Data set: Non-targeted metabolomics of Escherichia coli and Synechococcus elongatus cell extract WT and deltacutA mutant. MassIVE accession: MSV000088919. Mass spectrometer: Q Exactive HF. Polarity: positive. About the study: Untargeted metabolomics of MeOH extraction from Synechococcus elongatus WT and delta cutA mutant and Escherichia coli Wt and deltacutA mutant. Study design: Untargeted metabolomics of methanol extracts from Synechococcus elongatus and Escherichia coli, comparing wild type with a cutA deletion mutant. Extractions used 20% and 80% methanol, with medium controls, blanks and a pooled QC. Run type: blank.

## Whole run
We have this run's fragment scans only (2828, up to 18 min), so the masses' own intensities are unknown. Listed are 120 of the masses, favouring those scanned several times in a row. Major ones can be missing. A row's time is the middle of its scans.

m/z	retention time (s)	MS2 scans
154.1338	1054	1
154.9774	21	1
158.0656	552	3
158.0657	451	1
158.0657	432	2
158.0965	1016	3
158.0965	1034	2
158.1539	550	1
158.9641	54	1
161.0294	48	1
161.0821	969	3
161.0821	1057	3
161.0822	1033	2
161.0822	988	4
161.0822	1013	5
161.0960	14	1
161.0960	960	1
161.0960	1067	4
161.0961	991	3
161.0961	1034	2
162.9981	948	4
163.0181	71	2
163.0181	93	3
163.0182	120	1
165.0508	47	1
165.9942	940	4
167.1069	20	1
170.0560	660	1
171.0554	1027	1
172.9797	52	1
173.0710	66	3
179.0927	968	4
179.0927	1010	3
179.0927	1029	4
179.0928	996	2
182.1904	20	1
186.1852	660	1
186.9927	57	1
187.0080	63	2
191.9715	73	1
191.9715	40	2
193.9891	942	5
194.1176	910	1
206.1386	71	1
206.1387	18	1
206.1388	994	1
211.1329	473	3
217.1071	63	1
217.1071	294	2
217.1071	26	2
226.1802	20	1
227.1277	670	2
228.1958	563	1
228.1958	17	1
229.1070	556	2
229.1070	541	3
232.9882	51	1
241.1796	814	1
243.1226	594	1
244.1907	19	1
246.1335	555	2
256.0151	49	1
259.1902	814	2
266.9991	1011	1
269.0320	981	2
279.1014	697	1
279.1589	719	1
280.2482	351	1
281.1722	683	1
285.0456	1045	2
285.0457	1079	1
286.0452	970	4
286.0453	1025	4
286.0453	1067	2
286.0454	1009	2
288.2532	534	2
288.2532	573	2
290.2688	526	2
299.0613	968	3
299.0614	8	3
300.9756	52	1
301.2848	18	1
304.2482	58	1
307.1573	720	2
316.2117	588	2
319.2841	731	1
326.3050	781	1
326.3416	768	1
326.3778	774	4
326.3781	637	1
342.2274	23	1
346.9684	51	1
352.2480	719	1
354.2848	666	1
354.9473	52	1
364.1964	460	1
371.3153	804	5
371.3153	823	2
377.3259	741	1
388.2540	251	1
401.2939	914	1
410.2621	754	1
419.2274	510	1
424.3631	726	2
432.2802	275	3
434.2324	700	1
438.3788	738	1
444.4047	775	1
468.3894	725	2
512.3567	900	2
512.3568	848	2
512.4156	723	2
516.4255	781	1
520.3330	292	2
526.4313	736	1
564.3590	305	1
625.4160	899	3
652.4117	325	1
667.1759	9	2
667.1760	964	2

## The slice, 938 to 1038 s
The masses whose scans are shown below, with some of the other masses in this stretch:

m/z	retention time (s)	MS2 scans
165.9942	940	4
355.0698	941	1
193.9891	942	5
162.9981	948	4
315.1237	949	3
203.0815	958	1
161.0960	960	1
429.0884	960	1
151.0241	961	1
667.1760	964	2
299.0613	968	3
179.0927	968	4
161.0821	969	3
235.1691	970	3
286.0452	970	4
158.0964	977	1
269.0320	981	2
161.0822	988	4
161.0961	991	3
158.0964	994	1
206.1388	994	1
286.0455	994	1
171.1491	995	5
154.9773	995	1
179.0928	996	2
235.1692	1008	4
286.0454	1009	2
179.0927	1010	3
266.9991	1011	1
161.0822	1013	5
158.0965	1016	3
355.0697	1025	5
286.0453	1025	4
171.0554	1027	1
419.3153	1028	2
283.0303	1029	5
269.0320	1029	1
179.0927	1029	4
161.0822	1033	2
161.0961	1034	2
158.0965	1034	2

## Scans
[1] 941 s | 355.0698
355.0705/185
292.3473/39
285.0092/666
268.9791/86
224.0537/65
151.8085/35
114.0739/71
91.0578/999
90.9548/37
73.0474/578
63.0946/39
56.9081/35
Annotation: Reads as siloxane background ion. (p = 0.95)

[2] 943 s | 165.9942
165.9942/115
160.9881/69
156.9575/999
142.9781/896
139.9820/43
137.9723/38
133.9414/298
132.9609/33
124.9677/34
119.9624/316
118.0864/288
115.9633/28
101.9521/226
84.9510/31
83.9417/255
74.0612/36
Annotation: Reads as inorganic or metal-containing ion. (p = 0.80)

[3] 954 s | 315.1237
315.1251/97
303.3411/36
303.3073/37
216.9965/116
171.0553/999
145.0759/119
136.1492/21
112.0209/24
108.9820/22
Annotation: Ion C19H15N4O+, likely [M+H]+ of C19H14N4O; structure open. (p = 0.88).
Ranked candidates for C19H14N4O [M+H]+: 1,3-di(quinolin-6-yl)urea, O=C(Nc1ccc2ncccc2c1)Nc1ccc2ncccc2c1: 0.26; 1,3-di(quinolin-8-yl)urea, O=C(Nc1cccc2cccnc12)Nc1cccc2cccnc12: 0.07; 1,3-di(isoquinolin-5-yl)urea, O=C(Nc1cccc2cnccc12)Nc1cccc2cnccc12: 0.04; 1,3-di(quinolin-5-yl)urea, O=C(Nc1cccc2ncccc12)Nc1cccc2ncccc12: 0.03; not listed: 0.60
Annotated peaks: 145.0759 = C9H9N2+; 171.0553 = C10H7N2O+; 315.1251 = C19H15N4O+ (precursor)

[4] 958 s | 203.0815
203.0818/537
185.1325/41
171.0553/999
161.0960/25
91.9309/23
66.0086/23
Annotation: Ion C11H11N2O2+, likely [M+H]+ of C11H10N2O2; structure open. (p = 0.82).
Annotated peaks: 171.0553 = C10H7N2O+; 203.0818 = C11H11N2O2+ (precursor)

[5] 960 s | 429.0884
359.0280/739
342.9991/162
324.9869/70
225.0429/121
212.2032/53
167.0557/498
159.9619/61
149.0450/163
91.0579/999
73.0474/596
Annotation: Reads as siloxane background ion. (p = 0.95)

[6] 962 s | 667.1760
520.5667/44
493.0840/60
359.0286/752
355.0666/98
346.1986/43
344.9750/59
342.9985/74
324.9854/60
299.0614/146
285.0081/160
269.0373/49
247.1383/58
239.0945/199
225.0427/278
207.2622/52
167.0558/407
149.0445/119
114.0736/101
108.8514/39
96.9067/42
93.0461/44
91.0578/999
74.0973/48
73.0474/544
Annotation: Reads as siloxane background ion. (p = 0.95)

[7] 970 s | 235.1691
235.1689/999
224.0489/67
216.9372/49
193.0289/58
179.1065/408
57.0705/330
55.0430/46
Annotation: Likely 3,5-Ditert-butyl-4-hydroxybenzaldehyde, CC(C)(C)c1cc(C=O)cc(C(C)(C)C)c1O or a close isomer (C15H22O2, [M+H]+). (p = 0.80).
Ranked candidates for C15H22O2 [M+H]+: 3,5-Ditert-butyl-4-hydroxybenzaldehyde, CC(C)(C)c1cc(C=O)cc(C(C)(C)C)c1O: 0.21; 3,5-Di-tert-butylsalicylaldehyde, CC(C)(C)c1cc(C=O)c(O)c(C(C)(C)C)c1: 0.04; not listed: 0.75
Annotated peaks: 57.0705 = C4H9+; 179.1065 = C11H15O2+; 235.1689 = C15H23O2+ (precursor)

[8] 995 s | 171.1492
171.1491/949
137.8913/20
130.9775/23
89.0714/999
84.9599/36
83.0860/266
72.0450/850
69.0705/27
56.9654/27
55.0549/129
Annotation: Ion C9H19N2O+, likely [M+H]+ of C9H18N2O; structure open. (p = 0.89).
Ranked candidates for C9H18N2O [M+H]+: 3-Cyclohexyl-1,1-dimethylurea, CN(C)C(=O)NC1CCCCC1: 0.28; not listed: 0.72
Annotated peaks: 55.0549 = C4H7+; 72.0450 = C3H6NO+; 83.0860 = C6H11+; 89.0714 = C3H9N2O+; 171.1491 = C9H19N2O+ (precursor)

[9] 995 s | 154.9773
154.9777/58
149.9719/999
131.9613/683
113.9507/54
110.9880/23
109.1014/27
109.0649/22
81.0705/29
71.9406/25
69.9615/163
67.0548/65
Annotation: Reads as inorganic or metal-containing ion. (p = 0.80)

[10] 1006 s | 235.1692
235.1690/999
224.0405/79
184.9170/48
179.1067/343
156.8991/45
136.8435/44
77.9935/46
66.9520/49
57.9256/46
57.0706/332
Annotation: [M+H]+ of C15H22O2; a weak lead is 3,5-Ditert-butyl-4-hydroxybenzaldehyde, CC(C)(C)c1cc(C=O)cc(C(C)(C)C)c1O or something close to it. (p = 0.66).
Ranked candidates for C15H22O2 [M+H]+: 3,5-Ditert-butyl-4-hydroxybenzaldehyde, CC(C)(C)c1cc(C=O)cc(C(C)(C)C)c1O: 0.49; 3,5-Di-tert-butylsalicylaldehyde, CC(C)(C)c1cc(C=O)c(O)c(C(C)(C)C)c1: 0.06; 1-(3-tert-butyl-4-hydroxy-5-propan-2-ylphenyl)ethanone, CC(=O)c1cc(C(C)C)c(O)c(C(C)(C)C)c1: 0.03; not listed: 0.42
Annotated peaks: 57.0706 = C4H9+; 179.1067 = C11H15O2+; 235.1690 = C15H23O2+ (precursor)

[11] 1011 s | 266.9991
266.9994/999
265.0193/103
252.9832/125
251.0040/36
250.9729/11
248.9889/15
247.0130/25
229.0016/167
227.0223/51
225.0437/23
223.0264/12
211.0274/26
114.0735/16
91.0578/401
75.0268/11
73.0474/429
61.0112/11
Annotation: Reads as metal adduct ion. (p = 0.59)

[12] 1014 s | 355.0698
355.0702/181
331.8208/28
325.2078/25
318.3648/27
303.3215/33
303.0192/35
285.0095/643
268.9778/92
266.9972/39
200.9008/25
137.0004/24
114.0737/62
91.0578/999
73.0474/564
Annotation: Reads as siloxane background ion. (p = 0.95)

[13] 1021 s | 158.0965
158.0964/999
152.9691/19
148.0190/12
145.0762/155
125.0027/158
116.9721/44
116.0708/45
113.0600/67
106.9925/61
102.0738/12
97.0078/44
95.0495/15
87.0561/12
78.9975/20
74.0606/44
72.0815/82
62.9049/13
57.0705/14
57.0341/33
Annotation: Tentative composition C11H12N+. May be an in-source fragment.

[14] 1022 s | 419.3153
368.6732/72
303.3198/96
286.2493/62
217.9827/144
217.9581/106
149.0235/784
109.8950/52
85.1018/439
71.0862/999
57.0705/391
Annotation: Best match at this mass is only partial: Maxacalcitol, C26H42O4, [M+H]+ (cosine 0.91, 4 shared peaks). Ranked ion formulas (unconfirmed): C26H43O4+ 0.84. The first would be C26H42O4 as [M+H]+. If C26H43O4+: fragments: 149.0235 C8H5O3+, 85.1018 C6H13+, 71.0862 C5H11+, 57.0705 C4H9+.

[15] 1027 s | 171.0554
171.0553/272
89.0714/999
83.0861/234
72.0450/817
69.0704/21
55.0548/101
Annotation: By mass alone: 89.0714 C3H9N2O+, 55.0548 C4H7+.

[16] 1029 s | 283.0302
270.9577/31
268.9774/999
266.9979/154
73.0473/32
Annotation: Reads as inorganic or metal-containing ion. (p = 0.80)

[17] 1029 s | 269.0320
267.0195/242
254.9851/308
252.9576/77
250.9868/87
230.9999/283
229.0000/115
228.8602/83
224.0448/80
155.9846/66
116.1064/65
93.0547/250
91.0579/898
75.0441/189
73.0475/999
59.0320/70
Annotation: By mass alone: 93.0547 C3H9O3+, 75.0441 C3H7O2+.

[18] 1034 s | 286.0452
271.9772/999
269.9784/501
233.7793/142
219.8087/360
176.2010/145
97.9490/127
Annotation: Reads as inorganic or metal-containing ion. This scan alone may not settle the call. (p = 0.78)

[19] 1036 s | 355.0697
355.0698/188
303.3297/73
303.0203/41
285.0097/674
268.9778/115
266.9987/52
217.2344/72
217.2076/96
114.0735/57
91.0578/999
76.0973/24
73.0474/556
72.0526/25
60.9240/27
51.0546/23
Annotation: Reads as siloxane background ion. (p = 0.95)

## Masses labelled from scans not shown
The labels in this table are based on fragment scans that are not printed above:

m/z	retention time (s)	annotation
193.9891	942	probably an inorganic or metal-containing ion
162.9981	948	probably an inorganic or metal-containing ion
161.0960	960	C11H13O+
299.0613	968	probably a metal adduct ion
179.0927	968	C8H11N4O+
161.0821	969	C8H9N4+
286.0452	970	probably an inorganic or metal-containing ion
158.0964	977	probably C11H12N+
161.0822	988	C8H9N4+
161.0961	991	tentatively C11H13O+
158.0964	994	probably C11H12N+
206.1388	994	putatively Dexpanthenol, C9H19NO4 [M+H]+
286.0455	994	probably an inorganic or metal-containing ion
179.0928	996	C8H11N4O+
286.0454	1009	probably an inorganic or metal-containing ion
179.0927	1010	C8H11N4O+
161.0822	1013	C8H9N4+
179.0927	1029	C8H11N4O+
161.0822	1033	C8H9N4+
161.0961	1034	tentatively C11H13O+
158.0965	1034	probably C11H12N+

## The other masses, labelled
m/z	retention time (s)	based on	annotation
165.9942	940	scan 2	probably an inorganic or metal-containing ion
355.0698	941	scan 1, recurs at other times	probably a siloxane background ion (perhaps background, or a peak's tail)
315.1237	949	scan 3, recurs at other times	probably C19H14N4O [M+H]+ (perhaps background, or a peak's tail)
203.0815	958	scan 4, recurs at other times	probably C11H10N2O2 [M+H]+ (perhaps background, or a peak's tail)
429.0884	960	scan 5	probably a siloxane background ion
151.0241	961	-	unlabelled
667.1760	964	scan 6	probably a siloxane background ion
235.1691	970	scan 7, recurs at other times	likely 3,5-Ditert-butyl-4-hydroxybenzaldehyde or an isomer, C15H22O2 [M+H]+, usually a lab contaminant (perhaps background, or a peak's tail)
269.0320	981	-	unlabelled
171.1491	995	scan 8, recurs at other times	probably C9H18N2O [M+H]+ (perhaps background, or a peak's tail)
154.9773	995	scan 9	probably an inorganic or metal-containing ion
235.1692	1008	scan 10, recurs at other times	tentatively 3,5-Ditert-butyl-4-hydroxybenzaldehyde or an isomer, C15H22O2 [M+H]+, usually a lab contaminant (perhaps background, or a peak's tail)
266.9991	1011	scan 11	probably a metal adduct ion
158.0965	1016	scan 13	tentatively C11H12N+
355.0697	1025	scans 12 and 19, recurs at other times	probably a siloxane background ion (perhaps background, or a peak's tail)
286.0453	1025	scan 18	probably an inorganic or metal-containing ion
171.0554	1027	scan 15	unlabelled
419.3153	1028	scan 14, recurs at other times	unlabelled (perhaps background, or a peak's tail)
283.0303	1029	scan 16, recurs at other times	probably an inorganic or metal-containing ion (perhaps background, or a peak's tail)
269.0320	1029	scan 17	unlabelled